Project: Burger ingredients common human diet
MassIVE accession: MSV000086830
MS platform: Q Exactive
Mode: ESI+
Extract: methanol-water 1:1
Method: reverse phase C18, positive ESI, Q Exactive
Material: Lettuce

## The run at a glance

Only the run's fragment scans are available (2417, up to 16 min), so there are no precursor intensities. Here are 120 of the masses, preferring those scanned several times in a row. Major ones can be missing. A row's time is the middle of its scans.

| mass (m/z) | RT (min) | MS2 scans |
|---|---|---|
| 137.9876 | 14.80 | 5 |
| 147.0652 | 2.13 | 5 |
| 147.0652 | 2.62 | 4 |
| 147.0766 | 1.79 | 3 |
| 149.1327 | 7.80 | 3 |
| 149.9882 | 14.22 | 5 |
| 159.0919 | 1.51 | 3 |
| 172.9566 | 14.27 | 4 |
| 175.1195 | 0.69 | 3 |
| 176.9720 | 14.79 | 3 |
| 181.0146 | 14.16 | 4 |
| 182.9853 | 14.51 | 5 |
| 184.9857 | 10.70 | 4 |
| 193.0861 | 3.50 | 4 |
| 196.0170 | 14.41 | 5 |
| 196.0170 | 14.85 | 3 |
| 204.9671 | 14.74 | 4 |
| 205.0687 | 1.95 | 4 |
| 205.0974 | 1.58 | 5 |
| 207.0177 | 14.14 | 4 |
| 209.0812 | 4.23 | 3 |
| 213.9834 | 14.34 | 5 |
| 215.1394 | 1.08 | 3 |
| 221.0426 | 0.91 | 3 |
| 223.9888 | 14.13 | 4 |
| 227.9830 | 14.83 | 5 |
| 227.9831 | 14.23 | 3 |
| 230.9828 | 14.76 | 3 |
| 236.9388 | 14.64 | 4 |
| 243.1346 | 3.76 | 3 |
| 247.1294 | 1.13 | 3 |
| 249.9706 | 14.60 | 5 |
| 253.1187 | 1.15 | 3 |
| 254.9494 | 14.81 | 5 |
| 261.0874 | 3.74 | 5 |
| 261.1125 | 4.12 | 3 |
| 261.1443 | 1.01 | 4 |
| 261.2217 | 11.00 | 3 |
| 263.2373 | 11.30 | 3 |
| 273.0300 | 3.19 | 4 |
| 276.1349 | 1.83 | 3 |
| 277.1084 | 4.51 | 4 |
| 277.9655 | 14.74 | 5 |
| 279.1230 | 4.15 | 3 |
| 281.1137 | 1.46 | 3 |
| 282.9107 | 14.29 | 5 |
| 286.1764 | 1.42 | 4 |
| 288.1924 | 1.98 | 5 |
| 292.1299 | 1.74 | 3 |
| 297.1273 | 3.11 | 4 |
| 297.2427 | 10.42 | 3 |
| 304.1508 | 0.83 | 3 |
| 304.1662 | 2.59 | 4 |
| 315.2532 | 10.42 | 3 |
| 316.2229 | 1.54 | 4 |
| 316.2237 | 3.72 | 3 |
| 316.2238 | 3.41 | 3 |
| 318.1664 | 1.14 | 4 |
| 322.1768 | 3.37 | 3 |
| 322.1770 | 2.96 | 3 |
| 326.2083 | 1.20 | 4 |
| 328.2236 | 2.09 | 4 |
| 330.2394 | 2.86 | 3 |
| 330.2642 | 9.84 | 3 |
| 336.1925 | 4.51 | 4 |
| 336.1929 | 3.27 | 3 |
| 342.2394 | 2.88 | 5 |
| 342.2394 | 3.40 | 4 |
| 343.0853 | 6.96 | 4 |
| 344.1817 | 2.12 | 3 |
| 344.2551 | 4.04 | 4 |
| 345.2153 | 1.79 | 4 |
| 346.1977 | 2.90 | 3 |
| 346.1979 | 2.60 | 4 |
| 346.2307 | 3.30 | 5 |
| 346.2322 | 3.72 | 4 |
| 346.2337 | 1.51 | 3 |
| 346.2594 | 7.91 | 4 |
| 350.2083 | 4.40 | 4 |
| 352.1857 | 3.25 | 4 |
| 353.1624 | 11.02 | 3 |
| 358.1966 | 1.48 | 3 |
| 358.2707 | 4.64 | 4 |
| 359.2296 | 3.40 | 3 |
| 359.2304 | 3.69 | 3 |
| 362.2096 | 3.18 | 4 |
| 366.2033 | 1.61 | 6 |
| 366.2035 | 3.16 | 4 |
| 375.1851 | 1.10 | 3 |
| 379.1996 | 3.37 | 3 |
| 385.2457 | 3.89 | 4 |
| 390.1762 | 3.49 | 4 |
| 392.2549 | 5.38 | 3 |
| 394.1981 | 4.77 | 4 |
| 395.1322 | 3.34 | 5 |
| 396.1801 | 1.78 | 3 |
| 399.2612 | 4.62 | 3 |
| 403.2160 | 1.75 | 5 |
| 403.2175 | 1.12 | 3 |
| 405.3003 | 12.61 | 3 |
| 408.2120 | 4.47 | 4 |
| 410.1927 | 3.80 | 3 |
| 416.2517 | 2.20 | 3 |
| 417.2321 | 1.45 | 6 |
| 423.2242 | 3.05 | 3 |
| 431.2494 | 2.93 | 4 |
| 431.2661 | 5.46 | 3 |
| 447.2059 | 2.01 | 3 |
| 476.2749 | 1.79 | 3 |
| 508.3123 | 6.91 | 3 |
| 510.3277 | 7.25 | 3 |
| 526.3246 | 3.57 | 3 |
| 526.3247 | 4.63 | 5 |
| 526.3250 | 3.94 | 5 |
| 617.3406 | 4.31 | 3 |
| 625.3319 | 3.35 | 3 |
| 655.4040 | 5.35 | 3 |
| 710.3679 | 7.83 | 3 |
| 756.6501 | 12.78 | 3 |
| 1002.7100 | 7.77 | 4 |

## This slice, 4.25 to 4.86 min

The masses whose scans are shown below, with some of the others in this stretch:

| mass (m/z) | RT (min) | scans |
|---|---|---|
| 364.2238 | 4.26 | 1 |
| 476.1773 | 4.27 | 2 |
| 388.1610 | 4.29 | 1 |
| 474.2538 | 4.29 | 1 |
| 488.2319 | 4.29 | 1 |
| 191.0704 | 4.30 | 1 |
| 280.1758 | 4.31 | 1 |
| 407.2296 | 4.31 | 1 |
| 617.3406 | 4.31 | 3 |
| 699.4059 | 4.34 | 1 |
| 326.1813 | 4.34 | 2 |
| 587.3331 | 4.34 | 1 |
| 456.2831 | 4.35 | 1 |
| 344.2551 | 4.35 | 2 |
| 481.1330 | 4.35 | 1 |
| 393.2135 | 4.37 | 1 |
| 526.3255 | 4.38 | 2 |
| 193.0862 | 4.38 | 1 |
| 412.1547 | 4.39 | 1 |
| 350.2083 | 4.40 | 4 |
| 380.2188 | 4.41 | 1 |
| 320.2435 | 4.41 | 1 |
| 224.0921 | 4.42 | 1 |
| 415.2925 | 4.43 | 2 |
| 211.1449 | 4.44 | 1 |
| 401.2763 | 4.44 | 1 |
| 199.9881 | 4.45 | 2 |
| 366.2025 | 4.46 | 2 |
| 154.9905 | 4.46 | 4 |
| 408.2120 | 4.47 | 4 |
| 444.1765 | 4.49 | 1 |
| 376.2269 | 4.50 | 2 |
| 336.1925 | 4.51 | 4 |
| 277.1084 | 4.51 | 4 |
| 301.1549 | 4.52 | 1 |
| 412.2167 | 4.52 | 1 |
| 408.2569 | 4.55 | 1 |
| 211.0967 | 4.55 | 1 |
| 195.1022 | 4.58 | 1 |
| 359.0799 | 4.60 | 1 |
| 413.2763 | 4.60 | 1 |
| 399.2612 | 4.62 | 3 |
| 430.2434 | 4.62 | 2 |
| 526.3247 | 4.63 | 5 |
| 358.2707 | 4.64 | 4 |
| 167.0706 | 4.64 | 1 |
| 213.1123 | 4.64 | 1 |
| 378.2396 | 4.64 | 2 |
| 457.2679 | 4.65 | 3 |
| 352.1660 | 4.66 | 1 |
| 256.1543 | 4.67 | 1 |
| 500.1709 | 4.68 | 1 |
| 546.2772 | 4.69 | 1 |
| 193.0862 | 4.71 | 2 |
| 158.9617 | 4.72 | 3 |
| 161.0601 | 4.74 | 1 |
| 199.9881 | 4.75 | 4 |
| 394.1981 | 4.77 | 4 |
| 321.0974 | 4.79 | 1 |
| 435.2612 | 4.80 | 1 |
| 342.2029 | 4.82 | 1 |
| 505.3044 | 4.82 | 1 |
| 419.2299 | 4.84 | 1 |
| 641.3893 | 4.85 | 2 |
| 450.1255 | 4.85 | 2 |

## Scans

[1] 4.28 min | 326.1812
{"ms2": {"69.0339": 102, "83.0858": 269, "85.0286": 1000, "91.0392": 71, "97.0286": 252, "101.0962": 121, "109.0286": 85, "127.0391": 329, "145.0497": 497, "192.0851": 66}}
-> Likely formula C13H24O8 ([M+NH4]+, ion C13H28NO8+). Class: Fatty Acyls.

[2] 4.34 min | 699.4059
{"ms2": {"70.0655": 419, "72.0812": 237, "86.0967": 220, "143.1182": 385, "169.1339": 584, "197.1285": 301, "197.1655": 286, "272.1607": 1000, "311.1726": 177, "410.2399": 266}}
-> Likely formula C31H54N8O10 ([M+H]+, ion C31H55N8O10+). Class: Polypeptides.

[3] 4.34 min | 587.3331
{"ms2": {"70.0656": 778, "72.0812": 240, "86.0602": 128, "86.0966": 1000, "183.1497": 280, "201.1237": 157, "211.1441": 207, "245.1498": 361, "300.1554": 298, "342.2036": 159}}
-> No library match. Formula: undetermined. Small ions: 86.0966 C5H12N+, 86.0602 C4H8NO+, 72.0812 C4H10N+, 70.0656 C4H8N+. Possible markers: 86.0966 (leucine or isoleucine immonium), 70.0656 (proline immonium).

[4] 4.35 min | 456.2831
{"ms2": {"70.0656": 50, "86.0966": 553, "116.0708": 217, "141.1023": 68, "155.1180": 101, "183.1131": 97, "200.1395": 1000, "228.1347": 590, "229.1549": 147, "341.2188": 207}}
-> Likely formula C21H37N5O6 ([M+H]+, ion C21H38N5O6+).

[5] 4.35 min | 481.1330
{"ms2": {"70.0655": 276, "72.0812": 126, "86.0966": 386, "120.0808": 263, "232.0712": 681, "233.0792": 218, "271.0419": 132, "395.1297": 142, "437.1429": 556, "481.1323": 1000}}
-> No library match. Formula: undetermined. Neutral losses: CO2 to 437.1429. Small ions: 120.0808 C8H10N+, 86.0966 C5H12N+, 72.0812 C4H10N+, 70.0655 C4H8N+. Possible markers: 120.0808 (phenylalanine immonium), 86.0966 (leucine or isoleucine immonium), 70.0655 (proline immonium).

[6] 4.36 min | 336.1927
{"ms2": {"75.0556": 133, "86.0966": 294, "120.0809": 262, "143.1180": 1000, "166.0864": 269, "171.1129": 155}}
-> Likely formula C17H25N3O4 ([M+H]+, ion C17H26N3O4+).
Possible structures for C17H25N3O4 [M+H]+ (probability):
Gly-Ile-Phe, CCC(C)C(NC(=O)CN)C(=O)NC(Cc1ccccc1)C(=O)O, p=0.22
Gly-Leu-Phe, CC(C)CC(NC(=O)CN)C(=O)NC(Cc1ccccc1)C(=O)O, p=0.19
not listed, p=0.59

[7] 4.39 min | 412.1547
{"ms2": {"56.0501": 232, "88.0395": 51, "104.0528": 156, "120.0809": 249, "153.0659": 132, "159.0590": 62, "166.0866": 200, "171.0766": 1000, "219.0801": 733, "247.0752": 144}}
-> Likely formula C18H25N3O6S ([M+H]+, ion C18H26N3O6S+).
Possible structures for C18H25N3O6S [M+H]+ (probability):
Met-Asp-Phe, CSCCC(N)C(=O)NC(CC(=O)O)C(=O)NC(Cc1ccccc1)C(=O)O, p=0.32
Asp-Met-Phe, CSCCC(NC(=O)C(N)CC(=O)O)C(=O)NC(Cc1ccccc1)C(=O)O, p=0.22
CSCCC(NC(=O)C(CO)NC=O)C(=O)NC(Cc1ccccc1)C(=O)O (in silico), p=0.03
not listed, p=0.43

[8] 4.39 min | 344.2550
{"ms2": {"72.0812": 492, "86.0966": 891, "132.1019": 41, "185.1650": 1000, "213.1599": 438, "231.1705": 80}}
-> Likely formula C17H33N3O4 ([M+H]+, ion C17H34N3O4+). Class: Polypeptides.
Possible structures for C17H33N3O4 [M+H]+ (probability):
Val-Ile-Ile, CCC(C)C(NC(=O)C(NC(=O)C(N)C(C)C)C(C)CC)C(=O)O, p=0.06
Val-Ile-Leu, CCC(C)C(NC(=O)C(N)C(C)C)C(=O)NC(CC(C)C)C(=O)O, p=0.04
Val-Leu-Ile, CCC(C)C(NC(=O)C(CC(C)C)NC(=O)C(N)C(C)C)C(=O)O, p=0.03
not listed, p=0.87

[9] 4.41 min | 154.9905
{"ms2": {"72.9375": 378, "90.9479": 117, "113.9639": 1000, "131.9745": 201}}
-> Likely inorganic or metal-containing ion.

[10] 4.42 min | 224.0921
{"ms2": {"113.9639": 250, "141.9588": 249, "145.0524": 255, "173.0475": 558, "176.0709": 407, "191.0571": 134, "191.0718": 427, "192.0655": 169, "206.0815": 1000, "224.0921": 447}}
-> Likely formula C11H13NO4 ([M+H]+, ion C11H14NO4+).

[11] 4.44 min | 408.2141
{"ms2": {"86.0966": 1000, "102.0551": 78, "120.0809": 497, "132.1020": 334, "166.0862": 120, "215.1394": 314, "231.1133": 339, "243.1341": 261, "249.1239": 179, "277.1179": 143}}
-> Likely formula C20H29N3O6 ([M+H]+, ion C20H30N3O6+). Class: Polypeptides.
Possible structures for C20H29N3O6 [M+H]+ (probability):
Glu-Phe-Ile, CCC(C)C(NC(=O)C(Cc1ccccc1)NC(=O)C(N)CCC(=O)O)C(=O)O, p=0.10
Glu-Ile-Phe, CCC(C)C(NC(=O)C(N)CCC(=O)O)C(=O)NC(Cc1ccccc1)C(=O)O, p=0.07
not listed, p=0.83

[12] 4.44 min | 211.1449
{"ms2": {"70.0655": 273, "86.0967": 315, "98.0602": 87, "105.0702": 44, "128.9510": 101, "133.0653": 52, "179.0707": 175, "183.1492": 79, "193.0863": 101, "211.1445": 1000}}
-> Tentatively Cyclo(proline-leucine), CC(C)CC1NC(=O)C2CCCN2C1=O or a related isomer (C11H18N2O2, [M+H]+).
Possible structures for C11H18N2O2 [M+H]+ (probability):
Cyclo(proline-leucine), CC(C)CC1NC(=O)C2CCCN2C1=O, p=0.45
not listed, p=0.55

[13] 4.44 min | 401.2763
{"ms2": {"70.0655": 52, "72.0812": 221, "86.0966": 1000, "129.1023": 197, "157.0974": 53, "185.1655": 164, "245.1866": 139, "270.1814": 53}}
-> Likely formula C19H36N4O5 ([M+H]+, ion C19H37N4O5+). Class: Polypeptides.
Possible structures for C19H36N4O5 [M+H]+ (probability):
CC(C)CC(NC(=O)C(CC(C)C)NC(=O)C(NC(=O)CN)C(C)C)C(=O)O (in silico), p=0.09
CCC(C)C(NC(=O)C(NC(=O)CN)C(C)C)C(=O)NC(CC(C)C)C(=O)O (in silico), p=0.03
not listed, p=0.88

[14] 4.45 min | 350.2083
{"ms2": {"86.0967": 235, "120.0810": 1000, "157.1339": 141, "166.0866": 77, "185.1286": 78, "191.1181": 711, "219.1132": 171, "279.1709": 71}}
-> Likely formula C18H27N3O4 ([M+H]+, ion C18H28N3O4+).
Possible structures for C18H27N3O4 [M+H]+ (probability):
Ala-Phe-Leu, CC(C)CC(NC(=O)C(Cc1ccccc1)NC(=O)C(C)N)C(=O)O, p=0.16
Ala-Phe-Ile, CCC(C)C(NC(=O)C(Cc1ccccc1)NC(=O)C(C)N)C(=O)O, p=0.12
not listed, p=0.72

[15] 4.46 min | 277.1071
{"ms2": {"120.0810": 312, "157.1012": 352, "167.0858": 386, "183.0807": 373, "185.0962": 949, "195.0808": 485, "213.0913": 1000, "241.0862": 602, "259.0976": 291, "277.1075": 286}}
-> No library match. Formula: undetermined. Neutral losses: H2O to 259.0976, 2 H2O to 241.0862, CH2O2 + H2O to 213.0913. Small ions: 157.1012 C12H13+, 120.0810 C8H10N+. Possible markers: 120.0810 (phenylalanine immonium).

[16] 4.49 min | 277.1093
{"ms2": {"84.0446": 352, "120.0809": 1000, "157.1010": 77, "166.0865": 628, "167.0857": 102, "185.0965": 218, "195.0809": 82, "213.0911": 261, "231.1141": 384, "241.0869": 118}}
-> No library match. Formula: undetermined. Small ions: 157.1010 C12H13+, 120.0809 C8H10N+, 84.0446 C4H6NO+. Possible markers: 120.0809 (phenylalanine immonium), 84.0446 (glutamate or glutamine fragment).

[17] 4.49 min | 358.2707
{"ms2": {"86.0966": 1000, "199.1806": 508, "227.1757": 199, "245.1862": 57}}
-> Likely formula C18H35N3O4 ([M+H]+, ion C18H36N3O4+).
Possible structures for C18H35N3O4 [M+H]+ (probability):
Leu-leu-leu, CC(C)CC(N)C(=O)NC(CC(C)C)C(=O)NC(CC(C)C)C(=O)O, p=0.15
Ile-Ile-Ile, CCC(C)C(N)C(=O)NC(C(=O)NC(C(=O)O)C(C)CC)C(C)CC, p=0.04
not listed, p=0.81

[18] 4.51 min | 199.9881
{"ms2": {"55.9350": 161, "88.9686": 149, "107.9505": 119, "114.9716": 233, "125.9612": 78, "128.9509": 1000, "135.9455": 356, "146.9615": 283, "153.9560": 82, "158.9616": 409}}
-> Likely inorganic or metal-containing ion.

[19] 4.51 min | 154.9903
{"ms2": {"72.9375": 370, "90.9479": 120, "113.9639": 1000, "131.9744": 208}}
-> Likely inorganic or metal-containing ion.

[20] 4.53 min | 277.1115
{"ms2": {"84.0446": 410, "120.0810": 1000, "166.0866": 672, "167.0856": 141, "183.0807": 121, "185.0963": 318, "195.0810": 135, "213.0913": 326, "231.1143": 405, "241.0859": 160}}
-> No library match. Candidate ion formulas, none certain: C15H18ClN2O+ 0.13. Small ions: 120.0810 C8H10N+, 84.0446 C4H6NO+. Possible markers: 120.0810 (phenylalanine immonium), 84.0446 (glutamate or glutamine fragment).

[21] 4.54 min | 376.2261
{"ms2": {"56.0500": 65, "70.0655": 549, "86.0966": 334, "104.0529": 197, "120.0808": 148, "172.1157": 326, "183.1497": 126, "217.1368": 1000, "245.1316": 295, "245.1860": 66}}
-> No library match. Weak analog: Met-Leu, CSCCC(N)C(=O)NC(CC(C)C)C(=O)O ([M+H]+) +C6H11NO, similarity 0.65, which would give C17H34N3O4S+. Candidate ion formulas, none certain: C17H34N3O4S+ 0.11. Small ions: 120.0808 C8H10N+, 86.0966 C5H12N+, 70.0655 C4H8N+, 56.0500 C3H6N+. Possible markers: 86.0966 (leucine or isoleucine immonium), 70.0655 (proline immonium).

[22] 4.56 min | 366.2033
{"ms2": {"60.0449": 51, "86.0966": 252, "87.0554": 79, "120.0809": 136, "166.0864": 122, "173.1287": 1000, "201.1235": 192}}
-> Tentatively Ser-Leu-Phe, CC(C)CC(NC(=O)C(N)CO)C(=O)NC(Cc1ccccc1)C(=O)O or a related isomer (C18H27N3O5, [M+H]+). Class: Polypeptides.
Possible structures for C18H27N3O5 [M+H]+ (probability):
Ser-Leu-Phe, CC(C)CC(NC(=O)C(N)CO)C(=O)NC(Cc1ccccc1)C(=O)O, p=0.26
Ser-Ile-Phe, CCC(C)C(NC(=O)C(N)CO)C(=O)NC(Cc1ccccc1)C(=O)O, p=0.07
not listed, p=0.67

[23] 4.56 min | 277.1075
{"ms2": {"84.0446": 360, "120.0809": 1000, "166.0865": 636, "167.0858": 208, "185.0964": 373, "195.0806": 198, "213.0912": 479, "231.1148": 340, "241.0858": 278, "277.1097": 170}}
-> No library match. Formula: undetermined. Neutral losses: 2 H2O to 241.0858, CH2O2 + H2O to 213.0912. Small ions: 120.0809 C8H10N+, 84.0446 C4H6NO+. Possible markers: 120.0809 (phenylalanine immonium), 84.0446 (glutamate or glutamine fragment).

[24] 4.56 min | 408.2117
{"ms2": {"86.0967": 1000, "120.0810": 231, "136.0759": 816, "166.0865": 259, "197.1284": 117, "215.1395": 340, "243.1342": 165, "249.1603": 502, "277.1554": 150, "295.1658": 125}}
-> Likely formula C20H29N3O6 ([M+H]+, ion C20H30N3O6+). Class: Polypeptides.
Possible structures for C20H29N3O6 [M+H]+ (probability):
Glu-Leu-Phe, CC(C)CC(NC(=O)C(N)CCC(=O)O)C(=O)NC(Cc1ccccc1)C(=O)O, p=0.08
Glu-Ile-Phe, CCC(C)C(NC(=O)C(N)CCC(=O)O)C(=O)NC(Cc1ccccc1)C(=O)O, p=0.03
not listed, p=0.89

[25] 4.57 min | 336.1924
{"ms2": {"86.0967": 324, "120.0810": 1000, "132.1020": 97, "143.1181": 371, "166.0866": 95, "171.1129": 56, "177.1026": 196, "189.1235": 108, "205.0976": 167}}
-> Tentatively Gly-Leu-Phe, CC(C)CC(NC(=O)CN)C(=O)NC(Cc1ccccc1)C(=O)O or a related isomer (C17H25N3O4, [M+H]+).
Possible structures for C17H25N3O4 [M+H]+ (probability):
Gly-Leu-Phe, CC(C)CC(NC(=O)CN)C(=O)NC(Cc1ccccc1)C(=O)O, p=0.29
Gly-Phe-Leu, CC(C)CC(NC(=O)C(Cc1ccccc1)NC(=O)CN)C(=O)O, p=0.05
Gly-Phe-Ile, CCC(C)C(NC(=O)C(Cc1ccccc1)NC(=O)CN)C(=O)O, p=0.05
Gly-Ile-Phe, CCC(C)C(NC(=O)CN)C(=O)NC(Cc1ccccc1)C(=O)O, p=0.05
not listed, p=0.56

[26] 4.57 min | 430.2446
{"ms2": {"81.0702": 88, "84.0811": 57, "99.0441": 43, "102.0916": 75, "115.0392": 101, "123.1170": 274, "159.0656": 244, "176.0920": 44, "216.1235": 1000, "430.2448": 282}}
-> [M+H]+ of C21H35NO8, probably COC(=O)CCC(=O)OCCN1C(C)(C)CC(OC(=O)CCC(=O)OC)CC1(C)C. Class: Carboxylic acids and derivatives.
Possible structures for C21H35NO8 [M+H]+ (probability):
COC(=O)CCC(=O)OCCN1C(C)(C)CC(OC(=O)CCC(=O)OC)CC1(C)C, p=0.77
not listed, p=0.23

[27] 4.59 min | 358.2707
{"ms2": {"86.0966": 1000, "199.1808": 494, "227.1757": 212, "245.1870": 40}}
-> Likely formula C18H35N3O4 ([M+H]+, ion C18H36N3O4+).
Possible structures for C18H35N3O4 [M+H]+ (probability):
Leu-leu-leu, CC(C)CC(N)C(=O)NC(CC(C)C)C(=O)NC(CC(C)C)C(=O)O, p=0.15
Ile-Ile-Ile, CCC(C)C(N)C(=O)NC(C(=O)NC(C(=O)O)C(C)CC)C(C)CC, p=0.04
not listed, p=0.81

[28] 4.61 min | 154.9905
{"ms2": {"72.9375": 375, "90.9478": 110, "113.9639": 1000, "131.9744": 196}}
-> Likely inorganic or metal-containing ion.

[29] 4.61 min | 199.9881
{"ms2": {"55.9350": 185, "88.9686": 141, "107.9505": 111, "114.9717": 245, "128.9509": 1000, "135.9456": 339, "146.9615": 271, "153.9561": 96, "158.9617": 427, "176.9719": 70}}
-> Likely inorganic or metal-containing ion.

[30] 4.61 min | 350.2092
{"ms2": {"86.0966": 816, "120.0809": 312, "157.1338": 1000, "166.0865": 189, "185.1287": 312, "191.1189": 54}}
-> Likely Ile-Ala-Phe, CCC(C)C(N)C(=O)NC(C)C(=O)NC(Cc1ccccc1)C(=O)O or a close isomer (C18H27N3O4, [M+H]+). Class: Polypeptides.

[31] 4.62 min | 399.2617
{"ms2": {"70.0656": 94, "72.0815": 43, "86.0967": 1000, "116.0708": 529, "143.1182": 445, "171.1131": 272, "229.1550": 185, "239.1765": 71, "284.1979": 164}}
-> Tentatively Ile-Gly-Leu-Pro, CCC(C)C(N)C(=O)NCC(=O)NC(CC(C)C)C(=O)N1CCCC1C(=O)O or a related isomer (C19H34N4O5, [M+H]+).

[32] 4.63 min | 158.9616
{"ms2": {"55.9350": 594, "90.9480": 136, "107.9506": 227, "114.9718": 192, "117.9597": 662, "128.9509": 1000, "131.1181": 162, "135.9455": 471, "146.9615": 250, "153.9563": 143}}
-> Likely salt cluster ion.

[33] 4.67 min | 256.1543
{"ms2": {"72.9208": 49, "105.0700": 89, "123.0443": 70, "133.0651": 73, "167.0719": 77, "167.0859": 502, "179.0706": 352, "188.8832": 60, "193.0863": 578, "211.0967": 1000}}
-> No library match. Candidate ion formulas, none certain: C13H22NO4+ 0.86. Neutral losses: C2H7N to 211.0967. Small ions: 123.0443 C7H7O2+, 105.0700 C8H9+.

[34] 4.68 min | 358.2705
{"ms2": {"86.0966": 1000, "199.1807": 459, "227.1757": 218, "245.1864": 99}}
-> Likely formula C18H35N3O4 ([M+H]+, ion C18H36N3O4+).
Possible structures for C18H35N3O4 [M+H]+ (probability):
Leu-leu-leu, CC(C)CC(N)C(=O)NC(CC(C)C)C(=O)NC(CC(C)C)C(=O)O, p=0.15
Ile-Ile-Ile, CCC(C)C(N)C(=O)NC(C(=O)NC(C(=O)O)C(C)CC)C(C)CC, p=0.04
not listed, p=0.81

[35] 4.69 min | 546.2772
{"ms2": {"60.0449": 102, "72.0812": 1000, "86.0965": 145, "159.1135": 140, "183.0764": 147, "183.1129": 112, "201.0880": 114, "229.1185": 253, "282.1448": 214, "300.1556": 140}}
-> Likely formula C23H39N5O10 ([M+H]+, ion C23H40N5O10+). Class: Carboxylic acids and derivatives.

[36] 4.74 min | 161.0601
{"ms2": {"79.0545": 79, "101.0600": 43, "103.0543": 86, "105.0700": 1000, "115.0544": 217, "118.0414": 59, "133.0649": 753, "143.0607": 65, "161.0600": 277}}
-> The ion is C10H9O2+.

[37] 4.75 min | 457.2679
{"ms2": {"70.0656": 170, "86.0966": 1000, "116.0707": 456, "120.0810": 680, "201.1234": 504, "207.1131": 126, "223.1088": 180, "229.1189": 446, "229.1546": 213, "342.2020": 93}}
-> Likely formula C21H36N4O7 ([M+H]+, ion C21H37N4O7+).

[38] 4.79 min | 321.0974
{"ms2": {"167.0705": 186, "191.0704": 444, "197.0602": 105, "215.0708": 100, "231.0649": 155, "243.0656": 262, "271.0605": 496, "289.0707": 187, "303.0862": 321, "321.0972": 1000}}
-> Formula C16H16O7 ([M+H]+), rings plus double bonds: 9. No structure assigned.

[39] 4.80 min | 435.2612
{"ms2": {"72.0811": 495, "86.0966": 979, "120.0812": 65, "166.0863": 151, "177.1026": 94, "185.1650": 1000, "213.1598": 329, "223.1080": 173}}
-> Likely formula C22H34N4O5 ([M+H]+, ion C22H35N4O5+). Class: Polypeptides.

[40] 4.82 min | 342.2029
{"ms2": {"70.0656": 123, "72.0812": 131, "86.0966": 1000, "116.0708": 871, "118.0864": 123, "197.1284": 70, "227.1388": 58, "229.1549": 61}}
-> Likely formula C16H27N3O5 ([M+H]+, ion C16H28N3O5+).

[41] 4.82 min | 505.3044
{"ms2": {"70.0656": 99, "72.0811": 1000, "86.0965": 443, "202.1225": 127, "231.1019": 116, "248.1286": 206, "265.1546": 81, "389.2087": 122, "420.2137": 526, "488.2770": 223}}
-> The ion is C26H41N4O6+.

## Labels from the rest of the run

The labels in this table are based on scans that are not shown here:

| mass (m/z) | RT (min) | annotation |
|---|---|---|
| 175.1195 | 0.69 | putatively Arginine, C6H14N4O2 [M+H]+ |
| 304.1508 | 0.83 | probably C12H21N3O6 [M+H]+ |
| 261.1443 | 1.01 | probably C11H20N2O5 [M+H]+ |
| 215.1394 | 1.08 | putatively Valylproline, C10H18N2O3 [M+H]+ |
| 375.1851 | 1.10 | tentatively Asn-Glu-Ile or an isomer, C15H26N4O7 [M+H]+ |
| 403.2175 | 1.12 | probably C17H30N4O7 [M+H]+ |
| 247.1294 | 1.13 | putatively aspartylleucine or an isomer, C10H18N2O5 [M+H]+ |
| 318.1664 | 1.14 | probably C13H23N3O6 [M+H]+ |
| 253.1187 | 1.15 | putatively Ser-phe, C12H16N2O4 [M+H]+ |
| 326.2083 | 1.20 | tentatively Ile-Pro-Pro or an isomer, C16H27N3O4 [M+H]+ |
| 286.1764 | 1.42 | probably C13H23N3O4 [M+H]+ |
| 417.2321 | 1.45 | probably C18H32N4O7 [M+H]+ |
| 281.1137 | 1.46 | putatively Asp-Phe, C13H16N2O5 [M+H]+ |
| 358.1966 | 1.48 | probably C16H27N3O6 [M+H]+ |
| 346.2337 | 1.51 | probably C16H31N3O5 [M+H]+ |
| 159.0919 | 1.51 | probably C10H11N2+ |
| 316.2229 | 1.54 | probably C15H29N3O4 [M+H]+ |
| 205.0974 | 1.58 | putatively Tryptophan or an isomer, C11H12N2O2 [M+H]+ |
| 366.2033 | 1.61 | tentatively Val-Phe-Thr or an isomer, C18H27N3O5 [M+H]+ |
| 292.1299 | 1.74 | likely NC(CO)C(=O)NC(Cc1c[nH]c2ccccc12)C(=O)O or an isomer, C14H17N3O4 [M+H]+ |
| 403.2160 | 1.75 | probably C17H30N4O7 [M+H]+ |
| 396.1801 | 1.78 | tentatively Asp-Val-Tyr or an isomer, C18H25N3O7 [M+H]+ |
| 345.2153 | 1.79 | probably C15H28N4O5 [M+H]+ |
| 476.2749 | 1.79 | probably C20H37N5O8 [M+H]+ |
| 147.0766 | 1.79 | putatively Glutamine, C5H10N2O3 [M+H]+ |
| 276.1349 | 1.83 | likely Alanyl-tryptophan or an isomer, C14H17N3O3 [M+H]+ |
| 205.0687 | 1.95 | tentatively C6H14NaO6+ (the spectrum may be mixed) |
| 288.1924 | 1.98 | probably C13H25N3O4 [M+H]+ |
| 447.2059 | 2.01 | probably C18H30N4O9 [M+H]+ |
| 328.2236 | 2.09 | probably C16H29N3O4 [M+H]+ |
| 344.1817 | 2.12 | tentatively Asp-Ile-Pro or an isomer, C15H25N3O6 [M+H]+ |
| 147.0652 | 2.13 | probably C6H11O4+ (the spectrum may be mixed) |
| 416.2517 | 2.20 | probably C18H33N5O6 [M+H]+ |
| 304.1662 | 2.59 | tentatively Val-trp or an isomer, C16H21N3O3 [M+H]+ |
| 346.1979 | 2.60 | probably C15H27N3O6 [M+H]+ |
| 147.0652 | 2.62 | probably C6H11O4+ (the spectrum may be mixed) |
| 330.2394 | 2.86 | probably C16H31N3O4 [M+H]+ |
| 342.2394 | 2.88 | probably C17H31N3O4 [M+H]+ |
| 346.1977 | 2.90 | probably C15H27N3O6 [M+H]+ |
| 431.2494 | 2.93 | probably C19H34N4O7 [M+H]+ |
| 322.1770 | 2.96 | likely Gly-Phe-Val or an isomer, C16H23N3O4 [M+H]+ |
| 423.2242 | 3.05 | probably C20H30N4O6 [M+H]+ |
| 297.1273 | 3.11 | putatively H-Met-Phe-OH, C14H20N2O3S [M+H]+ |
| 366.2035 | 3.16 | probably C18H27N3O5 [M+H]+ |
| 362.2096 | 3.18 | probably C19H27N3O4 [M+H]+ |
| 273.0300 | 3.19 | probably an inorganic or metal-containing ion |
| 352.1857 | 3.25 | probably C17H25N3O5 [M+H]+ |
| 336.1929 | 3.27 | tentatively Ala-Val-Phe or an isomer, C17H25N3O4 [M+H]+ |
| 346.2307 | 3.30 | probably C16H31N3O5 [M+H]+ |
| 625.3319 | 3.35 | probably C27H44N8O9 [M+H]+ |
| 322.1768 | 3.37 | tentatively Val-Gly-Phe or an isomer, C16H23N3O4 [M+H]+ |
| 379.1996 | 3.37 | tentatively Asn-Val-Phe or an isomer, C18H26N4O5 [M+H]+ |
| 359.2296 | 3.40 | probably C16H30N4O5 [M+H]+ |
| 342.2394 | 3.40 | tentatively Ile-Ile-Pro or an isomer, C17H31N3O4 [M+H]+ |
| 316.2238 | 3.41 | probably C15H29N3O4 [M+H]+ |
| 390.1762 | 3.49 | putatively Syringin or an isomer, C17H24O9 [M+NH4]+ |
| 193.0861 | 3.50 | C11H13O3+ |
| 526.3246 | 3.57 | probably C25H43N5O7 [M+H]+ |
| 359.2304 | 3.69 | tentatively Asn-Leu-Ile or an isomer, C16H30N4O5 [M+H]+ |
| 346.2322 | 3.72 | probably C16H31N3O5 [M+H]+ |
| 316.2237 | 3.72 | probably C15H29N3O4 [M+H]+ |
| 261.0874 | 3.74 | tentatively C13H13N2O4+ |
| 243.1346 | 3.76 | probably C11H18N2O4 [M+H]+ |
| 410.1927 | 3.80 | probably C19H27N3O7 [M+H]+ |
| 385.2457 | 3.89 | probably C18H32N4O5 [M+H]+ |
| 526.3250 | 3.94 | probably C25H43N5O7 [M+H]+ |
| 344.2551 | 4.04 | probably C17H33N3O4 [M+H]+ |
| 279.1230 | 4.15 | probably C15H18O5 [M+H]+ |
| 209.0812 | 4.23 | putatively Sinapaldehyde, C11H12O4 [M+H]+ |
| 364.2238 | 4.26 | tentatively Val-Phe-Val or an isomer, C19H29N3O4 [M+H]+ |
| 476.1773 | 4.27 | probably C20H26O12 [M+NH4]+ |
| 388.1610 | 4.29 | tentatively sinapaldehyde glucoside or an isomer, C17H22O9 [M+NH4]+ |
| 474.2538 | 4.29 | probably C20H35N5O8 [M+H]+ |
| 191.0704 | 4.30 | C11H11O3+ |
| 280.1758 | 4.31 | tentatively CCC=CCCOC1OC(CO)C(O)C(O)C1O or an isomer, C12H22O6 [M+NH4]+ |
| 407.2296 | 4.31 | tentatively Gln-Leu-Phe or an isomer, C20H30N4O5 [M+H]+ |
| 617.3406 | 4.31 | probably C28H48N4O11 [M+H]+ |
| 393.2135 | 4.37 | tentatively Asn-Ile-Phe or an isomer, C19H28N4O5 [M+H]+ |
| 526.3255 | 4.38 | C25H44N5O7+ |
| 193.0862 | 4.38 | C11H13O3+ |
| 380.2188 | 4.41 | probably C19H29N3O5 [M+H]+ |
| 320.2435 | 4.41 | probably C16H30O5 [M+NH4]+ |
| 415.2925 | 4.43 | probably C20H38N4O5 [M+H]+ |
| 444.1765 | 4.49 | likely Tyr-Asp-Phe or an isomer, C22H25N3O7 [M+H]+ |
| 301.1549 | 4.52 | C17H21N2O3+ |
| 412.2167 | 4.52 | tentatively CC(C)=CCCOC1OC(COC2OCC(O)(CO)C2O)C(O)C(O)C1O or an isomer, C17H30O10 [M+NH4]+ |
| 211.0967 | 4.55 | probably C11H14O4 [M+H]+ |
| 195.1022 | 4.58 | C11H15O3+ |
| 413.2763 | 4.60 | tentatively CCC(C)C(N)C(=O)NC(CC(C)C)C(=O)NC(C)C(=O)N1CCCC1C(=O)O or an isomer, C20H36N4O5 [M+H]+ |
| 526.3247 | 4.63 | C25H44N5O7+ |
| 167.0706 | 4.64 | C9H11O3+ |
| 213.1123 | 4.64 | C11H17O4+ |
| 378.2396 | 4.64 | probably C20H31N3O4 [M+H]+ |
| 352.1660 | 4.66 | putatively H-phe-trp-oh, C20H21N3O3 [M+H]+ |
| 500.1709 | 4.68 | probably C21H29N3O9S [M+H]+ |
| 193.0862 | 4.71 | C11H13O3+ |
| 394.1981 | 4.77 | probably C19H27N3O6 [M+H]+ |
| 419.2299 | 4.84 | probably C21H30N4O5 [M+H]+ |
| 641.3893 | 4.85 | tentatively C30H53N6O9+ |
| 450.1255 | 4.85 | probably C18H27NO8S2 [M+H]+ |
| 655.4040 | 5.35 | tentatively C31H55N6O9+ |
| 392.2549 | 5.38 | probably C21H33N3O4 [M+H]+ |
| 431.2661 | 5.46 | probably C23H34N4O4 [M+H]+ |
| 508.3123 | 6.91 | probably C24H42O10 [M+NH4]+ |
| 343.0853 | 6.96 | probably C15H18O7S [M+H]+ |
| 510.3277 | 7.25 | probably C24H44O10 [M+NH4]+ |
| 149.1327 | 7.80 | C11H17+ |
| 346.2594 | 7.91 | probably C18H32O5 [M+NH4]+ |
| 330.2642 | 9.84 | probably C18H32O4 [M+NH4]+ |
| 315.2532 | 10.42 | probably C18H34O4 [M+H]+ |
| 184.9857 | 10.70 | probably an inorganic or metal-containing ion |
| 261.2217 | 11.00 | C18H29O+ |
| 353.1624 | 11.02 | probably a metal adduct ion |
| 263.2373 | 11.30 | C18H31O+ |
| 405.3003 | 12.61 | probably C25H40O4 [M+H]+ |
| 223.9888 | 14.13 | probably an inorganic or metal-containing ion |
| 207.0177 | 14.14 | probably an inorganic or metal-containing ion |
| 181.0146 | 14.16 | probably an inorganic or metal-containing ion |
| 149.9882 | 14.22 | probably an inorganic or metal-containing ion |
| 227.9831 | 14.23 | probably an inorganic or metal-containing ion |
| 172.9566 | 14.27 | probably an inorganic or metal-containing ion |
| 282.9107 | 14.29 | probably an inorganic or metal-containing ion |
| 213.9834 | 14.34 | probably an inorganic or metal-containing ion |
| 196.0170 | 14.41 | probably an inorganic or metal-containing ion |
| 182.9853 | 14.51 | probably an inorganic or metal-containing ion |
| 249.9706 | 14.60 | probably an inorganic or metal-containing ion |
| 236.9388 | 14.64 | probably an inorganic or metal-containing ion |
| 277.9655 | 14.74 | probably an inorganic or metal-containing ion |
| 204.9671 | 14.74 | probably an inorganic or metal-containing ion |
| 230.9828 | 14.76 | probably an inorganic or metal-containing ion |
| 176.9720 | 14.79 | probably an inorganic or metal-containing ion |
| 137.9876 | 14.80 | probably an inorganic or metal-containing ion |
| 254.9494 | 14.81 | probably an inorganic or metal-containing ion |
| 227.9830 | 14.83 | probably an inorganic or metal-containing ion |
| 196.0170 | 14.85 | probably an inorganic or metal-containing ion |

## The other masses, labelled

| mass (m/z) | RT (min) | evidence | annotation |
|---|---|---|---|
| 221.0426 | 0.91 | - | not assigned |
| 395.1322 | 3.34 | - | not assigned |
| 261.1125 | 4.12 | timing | probably [M+H-H2O]+ of the molecule that gives 279.1230 (C15H18O5) |
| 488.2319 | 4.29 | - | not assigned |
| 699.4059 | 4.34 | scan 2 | probably C31H54N8O10 [M+H]+ |
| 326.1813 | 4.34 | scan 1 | probably C13H24O8 [M+NH4]+ |
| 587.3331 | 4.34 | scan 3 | not assigned |
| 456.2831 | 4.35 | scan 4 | probably C21H37N5O6 [M+H]+ |
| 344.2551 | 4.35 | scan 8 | probably C17H33N3O4 [M+H]+ |
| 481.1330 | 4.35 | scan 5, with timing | probably [M+Na]+ of the molecule that gives 476.1773 (C20H26O12) |
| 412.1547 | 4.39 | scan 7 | probably C18H25N3O6S [M+H]+ |
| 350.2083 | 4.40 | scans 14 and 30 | likely Ile-Ala-Phe or an isomer, C18H27N3O4 [M+H]+ |
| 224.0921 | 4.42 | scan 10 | probably C11H13NO4 [M+H]+ |
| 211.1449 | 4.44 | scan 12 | tentatively Cyclo(proline-leucine) or an isomer, C11H18N2O2 [M+H]+ |
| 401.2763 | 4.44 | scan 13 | probably C19H36N4O5 [M+H]+ |
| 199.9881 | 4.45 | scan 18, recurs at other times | probably an inorganic or metal-containing ion (perhaps background, or a peak's tail) |
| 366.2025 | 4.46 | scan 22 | tentatively Ser-Leu-Phe or an isomer, C18H27N3O5 [M+H]+ |
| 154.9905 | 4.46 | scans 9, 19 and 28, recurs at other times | probably an inorganic or metal-containing ion (perhaps background, or a peak's tail) |
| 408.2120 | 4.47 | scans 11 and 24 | probably C20H29N3O6 [M+H]+ |
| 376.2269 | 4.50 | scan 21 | not assigned |
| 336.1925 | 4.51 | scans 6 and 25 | tentatively Gly-Leu-Phe or an isomer, C17H25N3O4 [M+H]+ |
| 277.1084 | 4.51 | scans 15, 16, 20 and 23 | not assigned |
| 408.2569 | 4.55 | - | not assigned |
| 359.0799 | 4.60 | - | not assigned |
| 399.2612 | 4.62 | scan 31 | tentatively Ile-Gly-Leu-Pro or an isomer, C19H34N4O5 [M+H]+ |
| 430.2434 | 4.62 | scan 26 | likely COC(=O)CCC(=O)OCCN1C(C)(C)CC(OC(=O)CCC(=O)OC)CC1(C)C, C21H35NO8 [M+H]+, usually a lab contaminant |
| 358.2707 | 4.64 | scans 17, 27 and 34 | probably C18H35N3O4 [M+H]+ |
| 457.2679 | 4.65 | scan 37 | probably C21H36N4O7 [M+H]+ |
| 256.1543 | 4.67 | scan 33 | not assigned |
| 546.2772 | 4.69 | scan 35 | probably C23H39N5O10 [M+H]+ |
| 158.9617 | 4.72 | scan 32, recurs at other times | probably a salt cluster ion (perhaps background, or a peak's tail) |
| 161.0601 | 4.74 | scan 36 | C10H9O2+ |
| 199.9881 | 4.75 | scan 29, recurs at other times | probably an inorganic or metal-containing ion (perhaps background, or a peak's tail) |
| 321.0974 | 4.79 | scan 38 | probably C16H16O7 [M+H]+ |
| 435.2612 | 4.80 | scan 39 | probably C22H34N4O5 [M+H]+ |
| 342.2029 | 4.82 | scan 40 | probably C16H27N3O5 [M+H]+ |
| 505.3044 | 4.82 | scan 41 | C26H41N4O6+ |
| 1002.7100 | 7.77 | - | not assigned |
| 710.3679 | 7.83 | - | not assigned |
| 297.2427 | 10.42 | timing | probably [M+H-H2O]+ of the molecule that gives 315.2532 (C18H34O4) |
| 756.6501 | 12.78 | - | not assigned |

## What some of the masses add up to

- At 4.15 min, 2 masses probably come from one molecule, C15H18O5: 279.1230 [M+H]+ and 261.1125 [M+H-H2O]+.
- At 4.27 min, 2 masses probably come from one molecule, C20H26O12: 476.1773 [M+NH4]+ and 481.1330 [M+Na]+.
- At 10.42 min, 2 masses probably come from one molecule, C18H34O4: 315.2532 [M+H]+ and 297.2427 [M+H-H2O]+.